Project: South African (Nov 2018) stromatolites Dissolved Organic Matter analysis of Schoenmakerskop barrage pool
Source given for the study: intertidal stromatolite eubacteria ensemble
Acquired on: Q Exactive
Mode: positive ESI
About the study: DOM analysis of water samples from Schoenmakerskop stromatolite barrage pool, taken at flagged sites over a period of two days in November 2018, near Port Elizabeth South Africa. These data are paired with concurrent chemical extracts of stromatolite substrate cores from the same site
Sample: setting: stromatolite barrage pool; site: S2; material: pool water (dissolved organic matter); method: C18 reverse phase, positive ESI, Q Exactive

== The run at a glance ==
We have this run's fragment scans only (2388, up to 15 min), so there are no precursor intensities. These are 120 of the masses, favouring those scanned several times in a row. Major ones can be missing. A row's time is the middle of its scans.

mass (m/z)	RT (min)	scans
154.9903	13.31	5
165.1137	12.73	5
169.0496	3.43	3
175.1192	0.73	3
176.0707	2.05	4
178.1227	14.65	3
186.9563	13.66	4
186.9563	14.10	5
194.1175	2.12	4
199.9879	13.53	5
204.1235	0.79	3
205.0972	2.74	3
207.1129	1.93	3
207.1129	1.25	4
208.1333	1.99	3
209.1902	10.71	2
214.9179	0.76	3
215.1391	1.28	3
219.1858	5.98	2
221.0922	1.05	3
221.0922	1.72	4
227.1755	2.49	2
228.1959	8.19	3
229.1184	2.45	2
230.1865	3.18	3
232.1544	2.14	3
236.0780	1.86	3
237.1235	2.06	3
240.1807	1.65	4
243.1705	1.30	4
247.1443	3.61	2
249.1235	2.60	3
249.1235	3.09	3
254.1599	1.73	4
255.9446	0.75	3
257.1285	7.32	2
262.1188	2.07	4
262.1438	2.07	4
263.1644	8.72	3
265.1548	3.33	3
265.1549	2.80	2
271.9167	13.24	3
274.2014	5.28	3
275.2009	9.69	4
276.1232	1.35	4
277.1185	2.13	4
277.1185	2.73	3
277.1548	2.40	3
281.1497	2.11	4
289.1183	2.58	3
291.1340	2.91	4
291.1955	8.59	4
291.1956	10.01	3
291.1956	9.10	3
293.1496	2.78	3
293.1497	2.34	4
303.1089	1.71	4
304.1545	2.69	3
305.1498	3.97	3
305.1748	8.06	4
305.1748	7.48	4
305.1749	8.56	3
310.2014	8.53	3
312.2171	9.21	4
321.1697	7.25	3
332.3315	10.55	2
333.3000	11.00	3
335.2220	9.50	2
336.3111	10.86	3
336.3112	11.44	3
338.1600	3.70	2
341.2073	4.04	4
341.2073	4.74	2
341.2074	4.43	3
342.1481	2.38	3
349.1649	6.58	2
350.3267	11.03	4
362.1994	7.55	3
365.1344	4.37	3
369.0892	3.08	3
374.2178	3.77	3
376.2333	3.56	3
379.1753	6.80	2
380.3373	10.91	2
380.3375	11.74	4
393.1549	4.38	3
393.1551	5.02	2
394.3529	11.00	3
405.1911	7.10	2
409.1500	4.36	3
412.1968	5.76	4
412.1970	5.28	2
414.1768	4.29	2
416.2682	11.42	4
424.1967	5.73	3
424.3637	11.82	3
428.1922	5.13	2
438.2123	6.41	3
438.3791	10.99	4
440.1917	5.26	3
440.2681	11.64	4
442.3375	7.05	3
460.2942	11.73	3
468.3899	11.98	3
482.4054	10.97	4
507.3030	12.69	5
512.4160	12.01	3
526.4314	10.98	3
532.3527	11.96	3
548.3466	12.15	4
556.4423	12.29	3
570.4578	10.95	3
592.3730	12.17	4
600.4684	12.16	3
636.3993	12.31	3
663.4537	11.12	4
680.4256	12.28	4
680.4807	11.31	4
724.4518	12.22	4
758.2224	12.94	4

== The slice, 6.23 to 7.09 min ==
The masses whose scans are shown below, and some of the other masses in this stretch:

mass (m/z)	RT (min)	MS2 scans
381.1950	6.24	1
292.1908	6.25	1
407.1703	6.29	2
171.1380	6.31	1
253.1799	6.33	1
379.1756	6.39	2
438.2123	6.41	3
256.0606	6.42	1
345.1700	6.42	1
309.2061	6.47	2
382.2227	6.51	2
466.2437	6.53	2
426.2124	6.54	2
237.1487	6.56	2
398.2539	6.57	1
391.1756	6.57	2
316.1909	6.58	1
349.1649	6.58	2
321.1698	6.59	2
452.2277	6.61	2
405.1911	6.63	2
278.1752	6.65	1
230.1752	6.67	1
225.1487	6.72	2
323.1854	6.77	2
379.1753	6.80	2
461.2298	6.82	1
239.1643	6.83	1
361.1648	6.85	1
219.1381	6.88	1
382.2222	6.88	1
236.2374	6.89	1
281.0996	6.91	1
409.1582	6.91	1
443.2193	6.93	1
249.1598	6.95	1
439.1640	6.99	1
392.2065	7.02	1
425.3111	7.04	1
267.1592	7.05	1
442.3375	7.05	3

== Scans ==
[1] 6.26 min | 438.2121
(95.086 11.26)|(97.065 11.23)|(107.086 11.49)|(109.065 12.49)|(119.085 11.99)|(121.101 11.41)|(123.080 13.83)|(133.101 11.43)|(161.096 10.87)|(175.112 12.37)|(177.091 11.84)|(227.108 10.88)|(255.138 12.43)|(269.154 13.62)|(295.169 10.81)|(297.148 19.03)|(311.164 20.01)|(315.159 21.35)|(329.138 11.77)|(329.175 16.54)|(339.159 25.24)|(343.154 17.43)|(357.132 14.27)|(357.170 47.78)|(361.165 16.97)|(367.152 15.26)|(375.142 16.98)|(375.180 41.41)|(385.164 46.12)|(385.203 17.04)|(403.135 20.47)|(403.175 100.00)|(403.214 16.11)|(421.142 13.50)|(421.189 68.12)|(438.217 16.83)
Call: C22H32NO8+; most likely C22H28O8 as [M+NH4]+. No structure assigned. Estimated probability 0.94.
Peak assignments:
- 95.086: C7H11+
- 97.065: C6H9O+
- 107.086: C8H11+
- 109.065: C7H9O+
- 119.085: C9H11+
- 121.101: C9H13+
- 123.080: C8H11O+
- 133.101: C10H13+
- 161.096: C11H13O+
- 175.112: C12H15O+
- 177.091: C11H13O2+
- 255.138: C17H19O2+ (C5H13NO6 lost)
- 269.154: C18H21O2+ (C4H11NO6 lost)
- 295.169: C20H23O2+
- 297.148: C19H21O3+
- 311.164: C20H23O3+
- 315.159: C19H23O4+ (C3H9NO4 lost)
- 329.138: C19H21O5+
- 329.175: C20H25O4+ (C2H7NO4 lost)
- 339.159: C21H23O4+
- 343.154: C20H23O5+
- 357.170: C21H25O5+
- 361.165: C20H25O6+ (C2H7NO2 lost)
- 375.180: C21H27O6+ (CH5NO2 lost)
- 385.164: C22H25O6+ (2 H2O + NH3 lost)
- 403.175: C22H27O7+ (H2O + NH3 lost)
- 438.217: C22H32NO8+ (precursor)

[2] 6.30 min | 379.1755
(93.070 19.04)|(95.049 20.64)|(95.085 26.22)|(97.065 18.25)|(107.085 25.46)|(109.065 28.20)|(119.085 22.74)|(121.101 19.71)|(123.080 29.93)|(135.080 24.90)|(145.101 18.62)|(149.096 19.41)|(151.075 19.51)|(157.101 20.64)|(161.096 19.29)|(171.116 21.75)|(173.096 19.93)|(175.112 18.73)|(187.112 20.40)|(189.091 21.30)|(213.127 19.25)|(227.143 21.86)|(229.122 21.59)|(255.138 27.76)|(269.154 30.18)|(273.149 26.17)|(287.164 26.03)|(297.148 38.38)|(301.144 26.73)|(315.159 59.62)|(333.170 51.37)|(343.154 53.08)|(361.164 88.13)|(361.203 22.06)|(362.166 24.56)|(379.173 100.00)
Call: Composition C20H27O7+; not identified further. Estimated probability 1.00.
Peak assignments:
- 93.070: C7H9+
- 95.049: C6H7O+
- 95.085: C7H11+
- 97.065: C6H9O+
- 107.085: C8H11+
- 109.065: C7H9O+
- 119.085: C9H11+
- 121.101: C9H13+
- 123.080: C8H11O+
- 135.080: C9H11O+
- 145.101: C11H13+
- 149.096: C10H13O+
- 151.075: C9H11O2+
- 157.101: C12H13+
- 161.096: C11H13O+
- 171.116: C13H15+
- 173.096: C12H13O+
- 175.112: C12H15O+
- 187.112: C13H15O+ (C7H12O6 lost)
- 189.091: C12H13O2+ (C8H14O5 lost)
- 213.127: C15H17O+ (C5H10O6 lost)
- 227.143: C16H19O+ (C4H8O6 lost)
- 229.122: C15H17O2+ (C5H10O5 lost)
- 255.138: C17H19O2+ (C3H8O5 lost)
- 269.154: C18H21O2+ (C2H6O5 lost)
- 273.149: C17H21O3+ (C3H6O4 lost)
- 287.164: C18H23O3+ (C2H4O4 lost)
- 297.148: C19H21O3+
- 301.144: C18H21O4+ (C2H6O3 lost)
- 315.159: C19H23O4+ (CH2O2 + H2O lost)
- 333.170: C19H25O5+ (CH2O2 lost)
- 343.154: C20H23O5+ (2 H2O lost)
- 361.164: C20H25O6+ (H2O lost)
- 379.173: C20H27O7+ (precursor)

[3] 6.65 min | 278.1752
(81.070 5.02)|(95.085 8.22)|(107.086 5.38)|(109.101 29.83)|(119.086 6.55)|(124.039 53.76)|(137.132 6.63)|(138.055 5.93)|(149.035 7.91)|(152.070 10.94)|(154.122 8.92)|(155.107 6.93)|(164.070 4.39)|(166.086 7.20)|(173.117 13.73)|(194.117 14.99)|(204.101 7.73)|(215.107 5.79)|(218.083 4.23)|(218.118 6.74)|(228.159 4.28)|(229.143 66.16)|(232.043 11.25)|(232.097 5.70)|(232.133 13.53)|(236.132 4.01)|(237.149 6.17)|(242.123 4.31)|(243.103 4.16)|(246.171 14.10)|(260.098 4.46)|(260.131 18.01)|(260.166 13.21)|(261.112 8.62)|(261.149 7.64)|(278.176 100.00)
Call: C16H24NO3+; most likely C16H23NO3 as [M+H]+. No structure assigned. Estimated probability 0.70.
Peak assignments:
- 81.070: C6H9+ (C10H15NO3 lost)
- 95.085: C7H11+ (C9H13NO3 lost)
- 107.086: C8H11+ (C8H13NO3 lost)
- 109.101: C8H13+ (C8H11NO3 lost)
- 119.086: C9H11+ (C7H13NO3 lost)
- 124.039: C6H6NO2+ (C10H18O lost)
- 137.132: C10H17+ (C6H7NO3 lost)
- 138.055: C7H8NO2+ (C9H16O lost)
- 152.070: C8H10NO2+ (C8H14O lost)
- 154.122: C9H16NO+ (C7H8O2 lost)
- 155.107: C9H15O2+ (C7H9NO lost)
- 164.070: C9H10NO2+ (C7H14O lost)
- 166.086: C9H12NO2+ (C7H12O lost)
- 173.117: C9H17O3+ (C7H7N lost)
- 194.117: C11H16NO2+ (C5H8O lost)
- 204.101: C12H14NO2+ (C4H10O lost)
- 215.107: C14H15O2+
- 218.118: C13H16NO2+ (C3H8O lost)
- 228.159: C12H22NO3+ (C4H2 lost)
- 232.133: C14H18NO2+ (C2H6O lost)
- 237.149: C14H21O3+ (C2H3N lost)
- 261.149: C16H21O3+ (NH3 lost)
- 278.176: C16H24NO3+ (precursor)

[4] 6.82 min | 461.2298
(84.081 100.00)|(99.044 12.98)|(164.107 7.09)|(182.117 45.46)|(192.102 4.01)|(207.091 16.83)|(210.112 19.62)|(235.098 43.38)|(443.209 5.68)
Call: [M+H]+ of C25H28N6O3; a weak lead is O=CCCCC(=O)NC1(C(=O)NCc2ccc(-c3ccccc3-c3nn[nH]n3)cc2)CCCC1 or something close to it. Estimated probability 0.51.
Peak assignments:
- 84.081: C5H10N+
- 99.044: C5H7O2+
- 164.107: C10H14NO+
- 182.117: C10H16NO2+
- 192.102: C11H14NO2+
- 207.091: C14H11N2+
- 210.112: C11H16NO3+
- 235.098: C14H11N4+

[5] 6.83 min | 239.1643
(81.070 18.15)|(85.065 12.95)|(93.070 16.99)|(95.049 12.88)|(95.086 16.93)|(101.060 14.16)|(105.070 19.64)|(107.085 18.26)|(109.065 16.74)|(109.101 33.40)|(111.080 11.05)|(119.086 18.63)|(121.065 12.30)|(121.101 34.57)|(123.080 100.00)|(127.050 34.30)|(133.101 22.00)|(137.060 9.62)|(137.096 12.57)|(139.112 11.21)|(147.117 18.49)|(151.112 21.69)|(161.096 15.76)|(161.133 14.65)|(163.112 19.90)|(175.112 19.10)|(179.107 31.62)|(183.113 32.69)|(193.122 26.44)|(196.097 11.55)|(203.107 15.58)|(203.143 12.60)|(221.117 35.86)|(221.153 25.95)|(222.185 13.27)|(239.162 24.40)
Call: C14H23O3+; most likely C14H22O3 as [M+H]+. No structure assigned. Estimated probability 0.84.
Peak assignments:
- 81.070: C6H9+ (C8H14O3 lost)
- 85.065: C5H9O+ (C9H14O2 lost)
- 93.070: C7H9+ (C7H14O3 lost)
- 95.049: C6H7O+ (C8H16O2 lost)
- 95.086: C7H11+ (C7H12O3 lost)
- 101.060: C5H9O2+ (C9H14O lost)
- 105.070: C8H9+ (C6H14O3 lost)
- 107.085: C8H11+ (C6H12O3 lost)
- 109.065: C7H9O+ (C7H14O2 lost)
- 109.101: C8H13+ (C6H10O3 lost)
- 111.080: C7H11O+ (C7H12O2 lost)
- 119.086: C9H11+ (C5H12O3 lost)
- 121.065: C8H9O+ (C6H14O2 lost)
- 121.101: C9H13+ (C5H10O3 lost)
- 123.080: C8H11O+ (C6H12O2 lost)
- 133.101: C10H13+ (C4H10O3 lost)
- 137.060: C8H9O2+ (C6H14O lost)
- 137.096: C9H13O+ (C5H10O2 lost)
- 139.112: C9H15O+ (C5H8O2 lost)
- 147.117: C11H15+ (C3H8O3 lost)
- 151.112: C10H15O+ (C4H8O2 lost)
- 161.096: C11H13O+
- 161.133: C12H17+ (C2H6O3 lost)
- 163.112: C11H15O+ (C3H8O2 lost)
- 175.112: C12H15O+
- 179.107: C11H15O2+ (C3H8O lost)
- 193.122: C12H17O2+ (C2H6O lost)
- 203.143: C14H19O+ (2 H2O lost)
- 221.153: C14H21O2+ (H2O lost)
- 239.162: C14H23O3+ (precursor)

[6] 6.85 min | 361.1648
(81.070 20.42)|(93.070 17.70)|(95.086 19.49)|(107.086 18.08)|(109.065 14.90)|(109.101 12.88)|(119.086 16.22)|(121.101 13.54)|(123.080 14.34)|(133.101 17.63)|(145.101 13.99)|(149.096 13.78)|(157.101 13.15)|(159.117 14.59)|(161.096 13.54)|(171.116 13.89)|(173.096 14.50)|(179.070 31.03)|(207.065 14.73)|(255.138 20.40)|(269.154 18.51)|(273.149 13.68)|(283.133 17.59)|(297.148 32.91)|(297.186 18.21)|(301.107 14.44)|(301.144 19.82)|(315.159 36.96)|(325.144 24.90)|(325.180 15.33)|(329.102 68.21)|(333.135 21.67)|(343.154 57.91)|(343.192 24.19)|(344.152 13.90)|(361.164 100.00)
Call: C20H25O6+; most likely C20H24O6 as [M+H]+. No structure assigned. Estimated probability 0.73.
Peak assignments:
- 81.070: C6H9+
- 93.070: C7H9+
- 95.086: C7H11+
- 107.086: C8H11+
- 109.065: C7H9O+
- 109.101: C8H13+
- 119.086: C9H11+
- 121.101: C9H13+
- 123.080: C8H11O+
- 133.101: C10H13+
- 145.101: C11H13+
- 149.096: C10H13O+
- 157.101: C12H13+
- 159.117: C12H15+
- 161.096: C11H13O+
- 171.116: C13H15+ (C7H10O6 lost)
- 173.096: C12H13O+ (C8H12O5 lost)
- 179.070: C10H11O3+ (C10H14O3 lost)
- 207.065: C11H11O4+ (C9H14O2 lost)
- 255.138: C17H19O2+ (C3H6O4 lost)
- 269.154: C18H21O2+ (C2H4O4 lost)
- 273.149: C17H21O3+ (C3H4O3 lost)
- 283.133: C18H19O3+ (C2H6O3 lost)
- 297.148: C19H21O3+ (CH2O2 + H2O lost)
- 301.107: C17H17O5+ (C3H8O lost)
- 301.144: C18H21O4+ (C2H4O2 lost)
- 315.159: C19H23O4+ (CH2O2 lost)
- 325.144: C20H21O4+ (2 H2O lost)
- 343.154: C20H23O5+ (H2O lost)
- 361.164: C20H25O6+ (precursor)

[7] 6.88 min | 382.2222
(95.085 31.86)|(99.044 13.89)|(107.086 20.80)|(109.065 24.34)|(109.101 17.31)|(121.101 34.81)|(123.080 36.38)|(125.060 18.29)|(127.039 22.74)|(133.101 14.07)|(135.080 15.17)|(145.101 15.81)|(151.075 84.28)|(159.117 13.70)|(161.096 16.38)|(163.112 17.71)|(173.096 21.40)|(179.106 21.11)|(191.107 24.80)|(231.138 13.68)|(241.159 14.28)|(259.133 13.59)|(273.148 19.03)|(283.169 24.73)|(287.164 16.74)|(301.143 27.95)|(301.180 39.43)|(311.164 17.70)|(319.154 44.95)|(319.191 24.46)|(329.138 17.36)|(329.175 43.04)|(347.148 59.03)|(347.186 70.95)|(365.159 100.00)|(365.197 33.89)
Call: C20H32NO6+; most likely C20H28O6 as [M+NH4]+. No structure assigned. Estimated probability 0.96.
Peak assignments:
- 95.085: C7H11+
- 99.044: C5H7O2+
- 107.086: C8H11+
- 109.065: C7H9O+
- 109.101: C8H13+
- 121.101: C9H13+
- 123.080: C8H11O+
- 125.060: C7H9O2+
- 127.039: C6H7O3+
- 133.101: C10H13+
- 135.080: C9H11O+
- 145.101: C11H13+
- 151.075: C9H11O2+
- 159.117: C12H15+
- 161.096: C11H13O+
- 163.112: C11H15O+
- 173.096: C12H13O+
- 179.106: C11H15O2+
- 191.107: C12H15O2+ (C8H17NO4 lost)
- 231.138: C15H19O2+ (C5H13NO4 lost)
- 241.159: C17H21O+
- 273.148: C17H21O3+
- 283.169: C19H23O2+
- 287.164: C18H23O3+
- 301.143: C18H21O4+
- 301.180: C19H25O3+
- 311.164: C20H23O3+
- 319.154: C18H23O5+
- 319.191: C19H27O4+ (CH5NO2 lost)
- 329.175: C20H25O4+ (2 H2O + NH3 lost)
- 347.186: C20H27O5+ (H2O + NH3 lost)

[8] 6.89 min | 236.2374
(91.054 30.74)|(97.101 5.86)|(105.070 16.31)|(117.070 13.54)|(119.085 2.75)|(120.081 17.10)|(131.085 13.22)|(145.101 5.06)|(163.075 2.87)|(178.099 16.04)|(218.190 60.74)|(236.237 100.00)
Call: Ion formula probably C16H30N+.

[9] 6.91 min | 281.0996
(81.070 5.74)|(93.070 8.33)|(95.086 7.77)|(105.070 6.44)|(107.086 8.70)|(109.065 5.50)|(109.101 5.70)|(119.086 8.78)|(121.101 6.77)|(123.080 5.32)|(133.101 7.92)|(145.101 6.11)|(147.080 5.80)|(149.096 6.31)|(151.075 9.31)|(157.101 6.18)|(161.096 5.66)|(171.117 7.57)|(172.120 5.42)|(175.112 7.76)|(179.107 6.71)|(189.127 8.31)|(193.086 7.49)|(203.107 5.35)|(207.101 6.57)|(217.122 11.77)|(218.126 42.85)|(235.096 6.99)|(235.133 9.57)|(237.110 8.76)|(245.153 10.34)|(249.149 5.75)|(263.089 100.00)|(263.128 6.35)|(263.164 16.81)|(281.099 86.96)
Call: C12H18NaO6+; most likely C12H18O6 as [M+Na]+. No structure assigned. Estimated probability 0.90.
Peak assignments:
- 81.070: C6H9+
- 93.070: C7H9+ (C5H9NaO6 lost)
- 95.086: C7H11+ (C5H7NaO6 lost)
- 105.070: C8H9+ (C4H9NaO6 lost)
- 107.086: C8H11+ (C4H7NaO6 lost)
- 109.065: C7H9O+ (C5H9NaO5 lost)
- 109.101: C8H13+ (C4H5NaO6 lost)
- 119.086: C9H11+ (C3H7NaO6 lost)
- 121.101: C9H13+ (C3H5NaO6 lost)
- 123.080: C8H11O+ (C4H7NaO5 lost)
- 133.101: C10H13+ (C2H5NaO6 lost)
- 145.101: C11H13+
- 147.080: C10H11O+
- 149.096: C10H13O+ (C2H5NaO5 lost)
- 151.075: C9H11O2+ (C3H7NaO4 lost)
- 161.096: C11H13O+
- 179.107: C11H15O2+ (CH3NaO4 lost)
- 193.086: C11H13O3+
- 207.101: C12H15O3+
- 237.110: C11H18NaO4+ (CO2 lost)
- 263.089: C12H16NaO5+ (H2O lost)
- 281.099: C12H18NaO6+ (precursor)

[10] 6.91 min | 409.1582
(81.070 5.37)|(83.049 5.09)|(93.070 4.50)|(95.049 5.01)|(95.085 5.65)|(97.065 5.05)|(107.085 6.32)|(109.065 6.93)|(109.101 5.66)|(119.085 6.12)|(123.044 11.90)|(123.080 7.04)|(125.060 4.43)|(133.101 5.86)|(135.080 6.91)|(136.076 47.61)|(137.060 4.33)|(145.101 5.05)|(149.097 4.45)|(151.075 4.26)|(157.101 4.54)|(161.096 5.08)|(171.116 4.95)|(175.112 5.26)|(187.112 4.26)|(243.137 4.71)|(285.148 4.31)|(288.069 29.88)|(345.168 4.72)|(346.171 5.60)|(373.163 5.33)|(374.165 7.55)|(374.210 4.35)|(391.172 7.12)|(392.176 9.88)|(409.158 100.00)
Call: Comes out with scan 7, and together they fit one molecule, C20H28O6, as [M+NH4]+ there and [M+2Na-H]+ here. Going by this scan only: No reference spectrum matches. Ranked ion formulas (unconfirmed): C23H25N2O3S+, score 0.43. By mass alone: 171.116 C13H15+, 157.101 C12H13+, 151.075 C9H11O2+, 149.097 C10H13O+, 145.101 C11H13+, 137.060 C8H9O2+, 136.076 C8H10NO+, 135.080 C9H11O+, 133.101 C10H13+, 125.060 C7H9O2+, 123.080 C8H11O+, 123.044 C7H7O2+, 119.085 C9H11+, 109.101 C8H13+, 109.065 C7H9O+, 107.085 C8H11+, 97.065 C6H9O+, 95.085 C7H11+, 95.049 C6H7O+, 93.070 C7H9+, 83.049 C5H7O+, 81.070 C6H9+. Often a marker: 136.076 (tyrosine immonium); isomers are possible.

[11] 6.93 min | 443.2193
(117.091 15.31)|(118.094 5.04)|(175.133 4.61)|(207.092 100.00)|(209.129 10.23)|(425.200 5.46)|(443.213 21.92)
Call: Ion formula probably C25H27N6O2+. Another ion of the same compound would help confirm this. Estimated probability 0.72.
Peak assignments:
- 117.091: C6H13O2+
- 207.092: C14H11N2+
- 209.129: C11H17N2O2+

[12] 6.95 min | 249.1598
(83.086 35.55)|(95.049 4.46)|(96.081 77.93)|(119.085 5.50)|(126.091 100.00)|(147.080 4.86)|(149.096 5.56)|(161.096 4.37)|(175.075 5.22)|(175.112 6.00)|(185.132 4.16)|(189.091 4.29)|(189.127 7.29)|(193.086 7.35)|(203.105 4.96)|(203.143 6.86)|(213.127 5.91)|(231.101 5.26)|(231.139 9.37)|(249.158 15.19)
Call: Ion formula probably C14H21N2O2+. Estimated probability 0.65.
Peak assignments:
- 83.086: C6H11+ (C8H10N2O2 lost)
- 95.049: C6H7O+ (C8H14N2O lost)
- 96.081: C6H10N+ (C8H11NO2 lost)
- 119.085: C9H11+ (C5H10N2O2 lost)
- 126.091: C7H12NO+ (C7H9NO lost)
- 147.080: C10H11O+ (C4H10N2O lost)
- 149.096: C10H13O+ (C4H8N2O lost)
- 161.096: C11H13O+ (C3H8N2O lost)
- 175.075: C11H11O2+ (C3H10N2 lost)
- 175.112: C12H15O+ (C2H6N2O lost)
- 189.091: C12H13O2+ (C2H8N2 lost)
- 189.127: C13H17O+ (CH4N2O lost)
- 249.158: C14H21N2O2+ (precursor)

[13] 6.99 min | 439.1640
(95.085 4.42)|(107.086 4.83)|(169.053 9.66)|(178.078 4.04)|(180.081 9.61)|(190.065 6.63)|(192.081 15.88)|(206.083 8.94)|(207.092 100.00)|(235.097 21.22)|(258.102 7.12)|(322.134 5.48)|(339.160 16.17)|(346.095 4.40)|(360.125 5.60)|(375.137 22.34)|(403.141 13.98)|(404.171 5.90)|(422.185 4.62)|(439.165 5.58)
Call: C22H24ClN6O2+; most likely C22H23ClN6O2 as [M+H]+. No structure assigned. Estimated probability 0.96. Likely class: Azoles.
Possible structures for C22H23ClN6O2 [M+H]+ (probability):
- CCCC(O)c1nc(Cl)c(CO)n1Cc1ccc(-c2ccccc2-c2nn[nH]n2)cc1: 0.16
- CC(O)CCc1nc(Cl)c(CO)n1Cc1ccc(-c2ccccc2-c2nn[nH]n2)cc1: 0.14
- none of these: 0.70
Peak assignments:
- 95.085: C7H11+
- 107.086: C8H11+
- 169.053: C8H10ClN2+
- 180.081: C13H10N+
- 190.065: C14H8N+
- 192.081: C14H10N+
- 207.092: C14H11N2+
- 235.097: C14H11N4+
- 258.102: C17H12N3+ (C5H12ClN3O2 lost)
- 339.160: C22H19N4+
- 439.165: C22H24ClN6O2+ (precursor)

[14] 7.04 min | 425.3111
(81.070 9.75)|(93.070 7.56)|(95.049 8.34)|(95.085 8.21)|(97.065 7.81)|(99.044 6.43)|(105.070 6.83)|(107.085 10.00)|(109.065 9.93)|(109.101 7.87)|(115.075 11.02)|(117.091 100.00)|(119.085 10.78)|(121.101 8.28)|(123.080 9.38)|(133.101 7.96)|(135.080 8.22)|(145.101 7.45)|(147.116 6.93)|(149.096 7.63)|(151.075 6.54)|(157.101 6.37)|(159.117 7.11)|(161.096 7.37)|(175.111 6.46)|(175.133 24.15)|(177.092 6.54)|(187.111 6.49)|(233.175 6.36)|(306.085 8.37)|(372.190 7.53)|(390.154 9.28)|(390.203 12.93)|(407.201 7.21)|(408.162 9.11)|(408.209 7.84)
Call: Likely PPG (7), CC(O)COC(C)COC(C)COC(C)COC(C)COC(C)COC(C)CO or a close isomer (C21H44O8, [M+H]+). Estimated probability 0.77.
Possible structures for C21H44O8 [M+H]+ (probability):
- PPG (7), CC(O)COC(C)COC(C)COC(C)COC(C)COC(C)COC(C)CO: 0.28
- CC(O)COCC(C)OCC(C)OCC(C)OCC(C)OCC(C)OCC(C)O: 0.05
- OCCCOCCCOCCCOCCCOCCCOCCCOCCCO: 0.04
- none of these: 0.63
Peak assignments:
- 81.070: C6H9+
- 93.070: C7H9+
- 95.049: C6H7O+
- 95.085: C7H11+
- 97.065: C6H9O+
- 99.044: C5H7O2+
- 105.070: C8H9+
- 107.085: C8H11+
- 109.065: C7H9O+
- 109.101: C8H13+
- 115.075: C6H11O2+
- 117.091: C6H13O2+
- 119.085: C9H11+
- 121.101: C9H13+
- 123.080: C8H11O+
- 133.101: C10H13+
- 135.080: C9H11O+
- 145.101: C11H13+
- 147.116: C11H15+
- 149.096: C10H13O+
- 151.075: C9H11O2+
- 157.101: C12H13+
- 159.117: C12H15+
- 161.096: C11H13O+
- 175.111: C12H15O+
- 175.133: C9H19O3+
- 177.092: C11H13O2+
- 187.111: C13H15O+
- 233.175: C12H25O4+ (C9H20O4 lost)

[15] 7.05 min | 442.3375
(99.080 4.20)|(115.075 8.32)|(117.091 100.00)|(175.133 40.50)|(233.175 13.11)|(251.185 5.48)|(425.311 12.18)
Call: Elutes with scan 14, and together they fit one molecule, C21H44O8, as [M+H]+ there and [M+NH4]+ here. Likely PPG (7), CC(O)COC(C)COC(C)COC(C)COC(C)COC(C)COC(C)CO (C21H44O8, [M+NH4]+). Estimated probability 0.76.
Possible structures for C21H44O8 [M+NH4]+ (probability):
- PPG (7), CC(O)COC(C)COC(C)COC(C)COC(C)COC(C)COC(C)CO: 0.76
- CC(O)COCC(C)OCC(C)OCC(C)OCC(C)OCC(C)OCC(C)O: 0.04
- none of these: 0.20
Peak assignments:
- 99.080: C6H11O+
- 115.075: C6H11O2+
- 117.091: C6H13O2+
- 175.133: C9H19O3+
- 233.175: C12H25O4+
- 251.185: C12H27O5+ (C9H21NO3 lost)
- 425.311: C21H45O8+ (NH3 lost)

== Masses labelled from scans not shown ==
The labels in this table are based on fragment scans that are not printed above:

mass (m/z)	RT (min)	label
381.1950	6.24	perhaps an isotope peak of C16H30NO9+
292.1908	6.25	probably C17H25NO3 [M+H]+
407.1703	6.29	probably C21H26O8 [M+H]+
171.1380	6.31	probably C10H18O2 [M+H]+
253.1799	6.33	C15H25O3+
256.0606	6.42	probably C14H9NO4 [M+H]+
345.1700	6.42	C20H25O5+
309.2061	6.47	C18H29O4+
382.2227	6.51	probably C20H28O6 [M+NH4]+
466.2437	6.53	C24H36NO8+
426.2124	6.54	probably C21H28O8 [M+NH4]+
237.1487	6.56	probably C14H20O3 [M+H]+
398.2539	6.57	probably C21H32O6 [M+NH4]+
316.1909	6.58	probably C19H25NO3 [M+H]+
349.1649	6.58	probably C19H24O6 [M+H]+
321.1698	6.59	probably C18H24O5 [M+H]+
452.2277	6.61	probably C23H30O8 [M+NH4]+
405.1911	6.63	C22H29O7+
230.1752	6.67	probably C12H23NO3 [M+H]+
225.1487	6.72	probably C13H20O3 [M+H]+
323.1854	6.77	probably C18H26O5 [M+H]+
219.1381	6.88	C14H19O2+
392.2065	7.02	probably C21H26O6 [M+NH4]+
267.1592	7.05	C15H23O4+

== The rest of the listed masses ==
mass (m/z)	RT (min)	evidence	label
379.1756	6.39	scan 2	C20H27O7+
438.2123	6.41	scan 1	probably C22H28O8 [M+NH4]+
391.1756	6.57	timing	probably [M+H-H2O]+ of the molecule that gives 426.2124 (C21H28O8)
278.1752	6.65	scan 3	probably C16H23NO3 [M+H]+
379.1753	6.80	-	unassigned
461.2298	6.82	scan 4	tentatively O=CCCCC(=O)NC1(C(=O)NCc2ccc(-c3ccccc3-c3nn[nH]n3)cc2)CCCC1 or an isomer, C25H28N6O3 [M+H]+
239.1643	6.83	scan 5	probably C14H22O3 [M+H]+
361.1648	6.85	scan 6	probably C20H24O6 [M+H]+
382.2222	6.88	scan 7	probably C20H28O6 [M+NH4]+
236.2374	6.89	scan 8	tentatively C16H30N+
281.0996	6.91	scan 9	probably C12H18O6 [M+Na]+
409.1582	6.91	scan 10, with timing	probably [M+2Na-H]+ of the molecule that gives 382.2222 (C20H28O6)
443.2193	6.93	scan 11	tentatively C25H27N6O2+
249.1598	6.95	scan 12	tentatively C14H21N2O2+
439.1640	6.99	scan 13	probably C22H23ClN6O2 [M+H]+
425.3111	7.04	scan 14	likely PPG (7) or an isomer, C21H44O8 [M+H]+, usually a lab contaminant
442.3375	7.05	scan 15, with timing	probably [M+NH4]+ of the molecule that gives 425.3111 (likely PPG (7) or an isomer), usually a lab contaminant

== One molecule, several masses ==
- At 6.54 min, 2 masses probably come from one molecule, C21H28O8: 426.2124 [M+NH4]+ and 391.1756 [M+H-H2O]+.
- At 6.88 min, 2 masses probably come from one molecule, C20H28O6: 382.2222 [M+NH4]+ and 409.1582 [M+2Na-H]+.
- At 7.04 min, 2 masses probably come from one molecule, likely PPG (7) or an isomer (C21H44O8), usually a lab contaminant: 425.3111 [M+H]+ and 442.3375 [M+NH4]+.